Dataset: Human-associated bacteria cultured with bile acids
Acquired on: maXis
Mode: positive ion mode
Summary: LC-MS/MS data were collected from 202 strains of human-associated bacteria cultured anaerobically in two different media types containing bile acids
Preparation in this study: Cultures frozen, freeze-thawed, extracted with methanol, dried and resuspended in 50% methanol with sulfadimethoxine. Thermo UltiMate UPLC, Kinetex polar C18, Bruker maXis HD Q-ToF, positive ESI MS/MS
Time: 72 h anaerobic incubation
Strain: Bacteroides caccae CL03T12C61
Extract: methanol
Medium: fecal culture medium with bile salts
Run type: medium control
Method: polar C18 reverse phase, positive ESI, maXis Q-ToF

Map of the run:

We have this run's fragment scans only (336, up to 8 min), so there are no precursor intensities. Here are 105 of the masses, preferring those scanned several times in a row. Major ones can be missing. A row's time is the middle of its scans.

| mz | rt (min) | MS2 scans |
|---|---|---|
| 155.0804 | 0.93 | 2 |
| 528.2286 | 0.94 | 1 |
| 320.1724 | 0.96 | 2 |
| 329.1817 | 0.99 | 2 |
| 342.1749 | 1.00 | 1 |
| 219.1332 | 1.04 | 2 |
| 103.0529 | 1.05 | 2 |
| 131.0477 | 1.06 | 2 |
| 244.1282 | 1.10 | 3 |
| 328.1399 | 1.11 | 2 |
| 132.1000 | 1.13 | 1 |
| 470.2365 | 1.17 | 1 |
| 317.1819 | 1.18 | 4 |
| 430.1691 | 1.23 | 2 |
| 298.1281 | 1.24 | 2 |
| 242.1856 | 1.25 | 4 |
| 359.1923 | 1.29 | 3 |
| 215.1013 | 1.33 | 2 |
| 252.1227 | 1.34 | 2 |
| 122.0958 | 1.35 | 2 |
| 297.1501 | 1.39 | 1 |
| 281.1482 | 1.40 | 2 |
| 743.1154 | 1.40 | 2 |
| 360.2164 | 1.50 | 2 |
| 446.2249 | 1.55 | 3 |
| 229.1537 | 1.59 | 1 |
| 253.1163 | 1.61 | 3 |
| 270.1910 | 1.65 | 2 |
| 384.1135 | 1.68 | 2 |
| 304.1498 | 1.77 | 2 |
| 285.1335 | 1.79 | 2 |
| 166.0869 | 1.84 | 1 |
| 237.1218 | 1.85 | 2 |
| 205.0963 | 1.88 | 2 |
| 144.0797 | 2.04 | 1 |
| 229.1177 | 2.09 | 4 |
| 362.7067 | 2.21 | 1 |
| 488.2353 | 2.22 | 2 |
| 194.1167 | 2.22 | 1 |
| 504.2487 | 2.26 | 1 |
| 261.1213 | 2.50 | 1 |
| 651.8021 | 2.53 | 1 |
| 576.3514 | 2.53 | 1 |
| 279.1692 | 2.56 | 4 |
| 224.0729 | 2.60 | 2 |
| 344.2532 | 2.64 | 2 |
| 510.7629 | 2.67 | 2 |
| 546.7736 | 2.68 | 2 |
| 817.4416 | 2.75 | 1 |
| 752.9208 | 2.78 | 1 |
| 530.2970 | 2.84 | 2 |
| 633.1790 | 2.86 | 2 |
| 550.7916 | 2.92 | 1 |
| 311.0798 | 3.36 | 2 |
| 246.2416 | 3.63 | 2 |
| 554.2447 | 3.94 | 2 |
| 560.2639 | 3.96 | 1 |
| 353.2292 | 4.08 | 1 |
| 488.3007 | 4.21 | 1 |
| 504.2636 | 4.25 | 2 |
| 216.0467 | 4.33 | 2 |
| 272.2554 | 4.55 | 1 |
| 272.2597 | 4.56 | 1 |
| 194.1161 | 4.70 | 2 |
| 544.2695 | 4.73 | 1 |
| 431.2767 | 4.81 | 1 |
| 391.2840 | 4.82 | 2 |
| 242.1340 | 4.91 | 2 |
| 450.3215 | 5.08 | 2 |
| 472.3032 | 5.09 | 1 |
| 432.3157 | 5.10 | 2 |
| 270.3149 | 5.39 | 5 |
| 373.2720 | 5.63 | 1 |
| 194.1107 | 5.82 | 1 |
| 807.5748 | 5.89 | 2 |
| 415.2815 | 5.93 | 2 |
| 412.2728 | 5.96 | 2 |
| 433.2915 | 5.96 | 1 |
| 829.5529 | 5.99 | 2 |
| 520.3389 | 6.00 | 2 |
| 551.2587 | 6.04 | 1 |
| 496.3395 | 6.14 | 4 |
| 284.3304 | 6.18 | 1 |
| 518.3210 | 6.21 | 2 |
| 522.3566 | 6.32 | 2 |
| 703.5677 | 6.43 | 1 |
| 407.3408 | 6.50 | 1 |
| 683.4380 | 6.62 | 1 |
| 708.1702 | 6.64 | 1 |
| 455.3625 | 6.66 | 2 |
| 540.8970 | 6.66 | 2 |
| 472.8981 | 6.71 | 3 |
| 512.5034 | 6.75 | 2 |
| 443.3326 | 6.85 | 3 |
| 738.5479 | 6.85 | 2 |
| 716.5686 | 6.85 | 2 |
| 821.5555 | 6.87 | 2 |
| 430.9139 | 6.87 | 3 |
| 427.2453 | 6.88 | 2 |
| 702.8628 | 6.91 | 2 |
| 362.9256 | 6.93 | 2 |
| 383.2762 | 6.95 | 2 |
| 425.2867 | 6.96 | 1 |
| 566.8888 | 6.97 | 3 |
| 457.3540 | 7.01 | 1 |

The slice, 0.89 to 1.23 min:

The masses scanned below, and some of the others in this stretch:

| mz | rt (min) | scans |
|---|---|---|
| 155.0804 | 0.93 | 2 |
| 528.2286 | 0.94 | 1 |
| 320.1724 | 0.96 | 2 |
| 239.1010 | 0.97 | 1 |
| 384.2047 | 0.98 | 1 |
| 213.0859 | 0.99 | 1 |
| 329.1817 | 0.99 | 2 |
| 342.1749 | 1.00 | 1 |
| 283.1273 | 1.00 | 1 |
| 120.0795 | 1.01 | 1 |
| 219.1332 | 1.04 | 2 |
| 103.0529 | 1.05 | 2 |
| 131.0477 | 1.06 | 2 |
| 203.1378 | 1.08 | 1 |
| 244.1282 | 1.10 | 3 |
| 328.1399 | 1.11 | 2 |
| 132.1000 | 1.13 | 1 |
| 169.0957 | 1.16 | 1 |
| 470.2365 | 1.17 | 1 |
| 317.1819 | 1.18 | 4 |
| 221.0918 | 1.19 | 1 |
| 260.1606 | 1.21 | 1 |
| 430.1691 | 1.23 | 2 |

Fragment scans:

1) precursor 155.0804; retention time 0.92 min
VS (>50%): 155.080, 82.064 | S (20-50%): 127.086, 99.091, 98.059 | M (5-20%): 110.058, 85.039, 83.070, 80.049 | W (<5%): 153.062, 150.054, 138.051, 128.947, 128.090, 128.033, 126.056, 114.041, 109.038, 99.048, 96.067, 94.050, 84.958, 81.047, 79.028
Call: Likely Cyclo-prolylglycine, O=C1NCC(=O)N2CCCC12 or a close isomer (C7H10N2O2, [M+H]+). Confidence 0.80.
Peak assignments:
- 80.049 C5H6N+ loss of C2H5NO2
- 82.064 C5H8N+ loss of C2H3NO2
- 85.039 C3H5N2O+ loss of C4H6O
- 98.059 C5H8NO+ loss of C2H3NO
- 99.091 C5H11N2+ loss of C2O2
- 127.086 C6H11N2O+ loss of CO
- 155.080 C7H11N2O2+ precursor

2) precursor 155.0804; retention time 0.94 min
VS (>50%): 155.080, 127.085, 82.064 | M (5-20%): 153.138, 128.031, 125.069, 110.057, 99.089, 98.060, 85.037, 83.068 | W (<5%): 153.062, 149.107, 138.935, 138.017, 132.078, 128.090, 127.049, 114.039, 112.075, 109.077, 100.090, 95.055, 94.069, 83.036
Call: Precursor loses CO to 127.085, CH2O to 125.069. Formula: undetermined. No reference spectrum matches.

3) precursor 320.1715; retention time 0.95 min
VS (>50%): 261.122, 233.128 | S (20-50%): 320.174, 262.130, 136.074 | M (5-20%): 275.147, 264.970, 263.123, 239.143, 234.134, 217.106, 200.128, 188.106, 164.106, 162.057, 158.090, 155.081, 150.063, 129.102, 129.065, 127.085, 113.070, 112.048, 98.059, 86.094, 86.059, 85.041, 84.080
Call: [M+H]+ of C15H21N5O3; a weak lead is N=C(N)NCCCC1NC(=O)C(Cc2ccc(O)cc2)NC1=O or something close to it. Confidence 0.64.
Peak assignments:
- 84.080 C5H10N+
- 113.070 C5H9N2O+
- 129.065 C5H9N2O2+
- 129.102 C6H13N2O+
- 136.074 C6H8N4+•
- 155.081 C7H11N2O2+
- 188.106 C10H12N4+•
- 200.128 C10H18NO3+
- 233.128 C13H17N2O2+ loss of C2H5N3O
- 262.130 C12H16N5O2+ loss of C3H6O
- 320.174 C15H22N5O3+ precursor

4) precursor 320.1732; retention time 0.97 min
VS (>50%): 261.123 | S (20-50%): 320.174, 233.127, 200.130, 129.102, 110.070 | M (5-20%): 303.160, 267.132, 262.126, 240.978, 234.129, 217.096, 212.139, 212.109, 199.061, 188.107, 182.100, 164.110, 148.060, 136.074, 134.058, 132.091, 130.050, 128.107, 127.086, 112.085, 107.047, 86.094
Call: Ion formula probably C15H22N5O3+. A better scan would help confirm this. Confidence 0.71.
Possible structures (probability):
- 25% N=C(N)NCCCC1NC(=O)C(Cc2ccc(O)cc2)NC1=O as [M+H]+
- 6% Kyotorphin, N=C(N)NCCCC(NC(=O)C(N)Cc1ccc(O)cc1)C(=O)O as [M+H-H2O]+
- 69% not listed
Peak assignments:
- 110.070 C5H8N3+
- 127.086 C6H11N2O+
- 128.107 C7H14NO+
- 129.102 C6H13N2O+
- 130.050 C5H8NO3+
- 136.074 C6H8N4+•
- 188.107 C12H14NO+
- 200.130 C13H16N2+•
- 212.139 C10H18N3O2+
- 217.096 C12H13N2O2+
- 233.127 C11H15N5O+•
- 261.123 C14H17N2O3+ loss of CH5N3
- 267.132 C11H17N5O3+•
- 320.174 C15H22N5O3+ precursor

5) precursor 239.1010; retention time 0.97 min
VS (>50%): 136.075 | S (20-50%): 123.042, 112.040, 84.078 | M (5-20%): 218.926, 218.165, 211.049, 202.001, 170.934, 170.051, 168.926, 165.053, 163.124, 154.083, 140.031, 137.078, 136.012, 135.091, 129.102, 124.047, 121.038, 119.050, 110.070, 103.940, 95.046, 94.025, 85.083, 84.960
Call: Small ions: 135.091 C8H11N2+, 129.102 C6H13N2O+, 112.040 C5H6NO2+. Formula: undetermined. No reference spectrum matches.

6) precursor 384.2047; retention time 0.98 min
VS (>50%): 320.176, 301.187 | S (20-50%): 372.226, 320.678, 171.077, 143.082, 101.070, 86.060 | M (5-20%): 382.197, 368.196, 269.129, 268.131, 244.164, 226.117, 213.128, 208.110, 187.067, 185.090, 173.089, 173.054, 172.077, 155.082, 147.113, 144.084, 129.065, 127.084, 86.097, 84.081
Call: Small ions: 147.113 C6H15N2O2+, 129.065 C5H9N2O2+, 101.070 C4H9N2O+, 86.097 C5H12N+, 86.060 C4H8NO+, 84.081 C5H10N+. Formula: undetermined. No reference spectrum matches.

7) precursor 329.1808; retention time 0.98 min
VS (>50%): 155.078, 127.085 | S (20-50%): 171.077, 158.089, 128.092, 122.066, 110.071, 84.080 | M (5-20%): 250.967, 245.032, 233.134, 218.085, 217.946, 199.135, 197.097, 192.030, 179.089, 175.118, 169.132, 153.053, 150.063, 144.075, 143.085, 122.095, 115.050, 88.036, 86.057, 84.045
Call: Ion formula probably C14H25N4O5+. A better scan would help confirm this.

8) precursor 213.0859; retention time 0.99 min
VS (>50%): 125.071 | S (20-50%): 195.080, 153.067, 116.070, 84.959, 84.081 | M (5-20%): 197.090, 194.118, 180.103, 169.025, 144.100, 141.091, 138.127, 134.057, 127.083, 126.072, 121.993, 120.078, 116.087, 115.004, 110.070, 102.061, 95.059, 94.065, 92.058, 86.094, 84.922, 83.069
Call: Ion formula probably C9H13N2O4+. A better scan would help confirm this.

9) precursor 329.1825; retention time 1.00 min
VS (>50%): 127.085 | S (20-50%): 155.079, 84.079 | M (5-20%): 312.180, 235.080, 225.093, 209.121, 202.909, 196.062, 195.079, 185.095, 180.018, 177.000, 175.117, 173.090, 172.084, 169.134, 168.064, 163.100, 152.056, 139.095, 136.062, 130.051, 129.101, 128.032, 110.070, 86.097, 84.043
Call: Ion formula probably C14H25N4O5+. A better scan would help confirm this.

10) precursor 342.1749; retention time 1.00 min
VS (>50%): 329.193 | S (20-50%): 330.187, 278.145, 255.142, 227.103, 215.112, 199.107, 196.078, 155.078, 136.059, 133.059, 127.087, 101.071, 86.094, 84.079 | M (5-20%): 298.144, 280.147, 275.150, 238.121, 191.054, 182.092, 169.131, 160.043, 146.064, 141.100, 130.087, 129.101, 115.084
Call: Small ions: 127.087 C6H11N2O+, 101.071 C4H9N2O+. Formula: undetermined. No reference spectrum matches.

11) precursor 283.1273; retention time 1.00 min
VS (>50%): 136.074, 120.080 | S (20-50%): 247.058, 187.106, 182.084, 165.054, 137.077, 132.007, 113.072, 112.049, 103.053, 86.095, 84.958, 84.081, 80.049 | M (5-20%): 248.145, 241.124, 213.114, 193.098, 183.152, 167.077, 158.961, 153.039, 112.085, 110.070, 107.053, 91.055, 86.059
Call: Ion formula probably C13H19N2O5+. A better scan would help confirm this.

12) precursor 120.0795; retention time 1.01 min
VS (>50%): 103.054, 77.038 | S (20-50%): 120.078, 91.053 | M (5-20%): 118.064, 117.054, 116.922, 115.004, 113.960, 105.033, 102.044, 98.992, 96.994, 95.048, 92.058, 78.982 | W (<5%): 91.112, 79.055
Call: Precursor loses NH3 to 103.054. Small ions: 118.064 C8H8N+, 103.054 C8H7+, 91.053 C7H7+. Formula: undetermined. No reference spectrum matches.

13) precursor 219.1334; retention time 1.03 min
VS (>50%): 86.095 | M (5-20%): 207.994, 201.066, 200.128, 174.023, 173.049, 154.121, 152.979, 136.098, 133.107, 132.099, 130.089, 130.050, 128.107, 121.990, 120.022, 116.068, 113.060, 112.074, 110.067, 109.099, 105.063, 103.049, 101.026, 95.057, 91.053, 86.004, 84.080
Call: C9H19N2O4+; most likely C9H18N2O4 as [M+H]+. No structure assigned. A better scan would help confirm this. Confidence 0.86.
Possible structures for C9H18N2O4 [M+H]+ (probability):
- 18% Serylleucine, CC(C)CC(NC(=O)C(N)CO)C(=O)O
- 6% Ser-Ile, CCC(C)C(NC(=O)C(N)CO)C(=O)O
- 5% CC(C)CC(NC(=O)C(O)CN)C(=O)O
- 71% not listed
Peak assignments:
- 84.080 C5H10N+
- 86.095 C5H12N+
- 103.049 C3H7N2O2+
- 113.060 C6H9O2+
- 128.107 C7H14NO+ loss of C2H5NO3
- 130.050 C5H8NO3+ loss of C4H11NO
- 136.098 C5H14NO3+ loss of C4H5NO

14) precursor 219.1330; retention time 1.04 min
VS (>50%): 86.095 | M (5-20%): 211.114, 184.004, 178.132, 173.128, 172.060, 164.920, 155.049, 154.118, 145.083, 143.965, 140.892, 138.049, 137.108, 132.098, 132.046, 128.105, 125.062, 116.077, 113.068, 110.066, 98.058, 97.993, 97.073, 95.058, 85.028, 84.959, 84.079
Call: Ion formula C9H19N2O4+; adduct and structure open. A better scan would help confirm this.

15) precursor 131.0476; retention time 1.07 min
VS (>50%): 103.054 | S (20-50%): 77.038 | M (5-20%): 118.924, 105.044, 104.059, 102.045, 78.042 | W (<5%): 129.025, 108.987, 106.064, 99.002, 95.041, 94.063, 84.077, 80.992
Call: Precursor loses CO to 103.054. Small ions: 103.054 C8H7+, 77.038 C6H5+. Formula: undetermined. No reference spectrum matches.

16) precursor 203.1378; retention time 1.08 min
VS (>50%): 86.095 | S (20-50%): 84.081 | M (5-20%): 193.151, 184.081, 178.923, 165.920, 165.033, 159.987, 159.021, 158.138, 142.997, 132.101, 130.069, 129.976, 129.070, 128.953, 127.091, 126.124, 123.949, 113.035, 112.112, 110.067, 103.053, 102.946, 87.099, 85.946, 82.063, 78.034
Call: Ion formula C9H19N2O3+; adduct and structure open. A better scan would help confirm this.

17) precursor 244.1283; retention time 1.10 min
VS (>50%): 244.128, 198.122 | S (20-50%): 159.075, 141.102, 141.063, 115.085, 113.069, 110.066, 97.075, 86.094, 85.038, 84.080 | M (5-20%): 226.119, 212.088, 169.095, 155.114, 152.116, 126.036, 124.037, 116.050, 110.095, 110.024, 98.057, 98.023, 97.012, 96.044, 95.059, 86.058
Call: Ion formula C10H18N3O4+; adduct and structure open. A better scan would help confirm this.

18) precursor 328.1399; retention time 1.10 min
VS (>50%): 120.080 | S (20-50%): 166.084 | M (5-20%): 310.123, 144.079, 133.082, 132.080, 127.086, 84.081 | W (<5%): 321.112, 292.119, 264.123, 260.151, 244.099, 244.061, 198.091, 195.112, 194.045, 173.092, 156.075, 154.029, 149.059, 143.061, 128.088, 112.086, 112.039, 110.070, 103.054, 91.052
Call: Ion formula C15H22NO7+; adduct and structure open. A better scan would help confirm this.

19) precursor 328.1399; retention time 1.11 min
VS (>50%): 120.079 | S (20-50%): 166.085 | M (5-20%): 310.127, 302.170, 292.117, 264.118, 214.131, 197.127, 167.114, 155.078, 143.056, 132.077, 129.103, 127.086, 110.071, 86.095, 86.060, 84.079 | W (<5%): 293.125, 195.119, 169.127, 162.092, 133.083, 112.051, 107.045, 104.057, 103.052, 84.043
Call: Ion formula C15H22NO7+; adduct and structure open. A better scan would help confirm this.

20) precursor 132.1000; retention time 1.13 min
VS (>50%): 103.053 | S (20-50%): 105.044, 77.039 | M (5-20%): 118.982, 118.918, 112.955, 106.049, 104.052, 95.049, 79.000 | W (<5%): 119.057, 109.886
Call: Formula: undetermined. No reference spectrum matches.

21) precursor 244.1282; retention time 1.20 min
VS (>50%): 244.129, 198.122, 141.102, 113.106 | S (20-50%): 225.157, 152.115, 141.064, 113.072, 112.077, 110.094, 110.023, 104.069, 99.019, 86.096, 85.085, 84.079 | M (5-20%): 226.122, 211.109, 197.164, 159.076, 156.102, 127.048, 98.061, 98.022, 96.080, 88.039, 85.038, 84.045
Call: Ion formula probably C10H18N3O4+. A better scan would help confirm this.

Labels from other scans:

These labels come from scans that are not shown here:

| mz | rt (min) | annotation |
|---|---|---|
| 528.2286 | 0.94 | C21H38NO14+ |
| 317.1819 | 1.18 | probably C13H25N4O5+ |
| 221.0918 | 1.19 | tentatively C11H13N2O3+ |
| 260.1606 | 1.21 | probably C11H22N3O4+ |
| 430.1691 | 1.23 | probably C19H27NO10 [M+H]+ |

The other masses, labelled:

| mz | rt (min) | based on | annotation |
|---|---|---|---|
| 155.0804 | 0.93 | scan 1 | likely Cyclo-prolylglycine or an isomer, C7H10N2O2 [M+H]+ |
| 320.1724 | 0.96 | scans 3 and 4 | tentatively N=C(N)NCCCC1NC(=O)C(Cc2ccc(O)cc2)NC1=O or an isomer, C15H21N5O3 [M+H]+ |
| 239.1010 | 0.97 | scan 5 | not assigned |
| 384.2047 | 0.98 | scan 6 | not assigned |
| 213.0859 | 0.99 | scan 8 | tentatively C9H13N2O4+ |
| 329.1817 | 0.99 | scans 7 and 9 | tentatively C14H25N4O5+ |
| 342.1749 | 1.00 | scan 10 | not assigned |
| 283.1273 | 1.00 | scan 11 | tentatively C13H19N2O5+ |
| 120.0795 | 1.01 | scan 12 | not assigned |
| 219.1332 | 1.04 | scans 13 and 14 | probably C9H18N2O4 [M+H]+ |
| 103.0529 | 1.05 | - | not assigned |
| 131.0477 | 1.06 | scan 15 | not assigned |
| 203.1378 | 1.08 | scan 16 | probably C9H19N2O3+ |
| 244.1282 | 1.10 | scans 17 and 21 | probably C10H18N3O4+ |
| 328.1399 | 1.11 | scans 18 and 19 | probably C15H22NO7+ |
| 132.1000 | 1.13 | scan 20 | not assigned |
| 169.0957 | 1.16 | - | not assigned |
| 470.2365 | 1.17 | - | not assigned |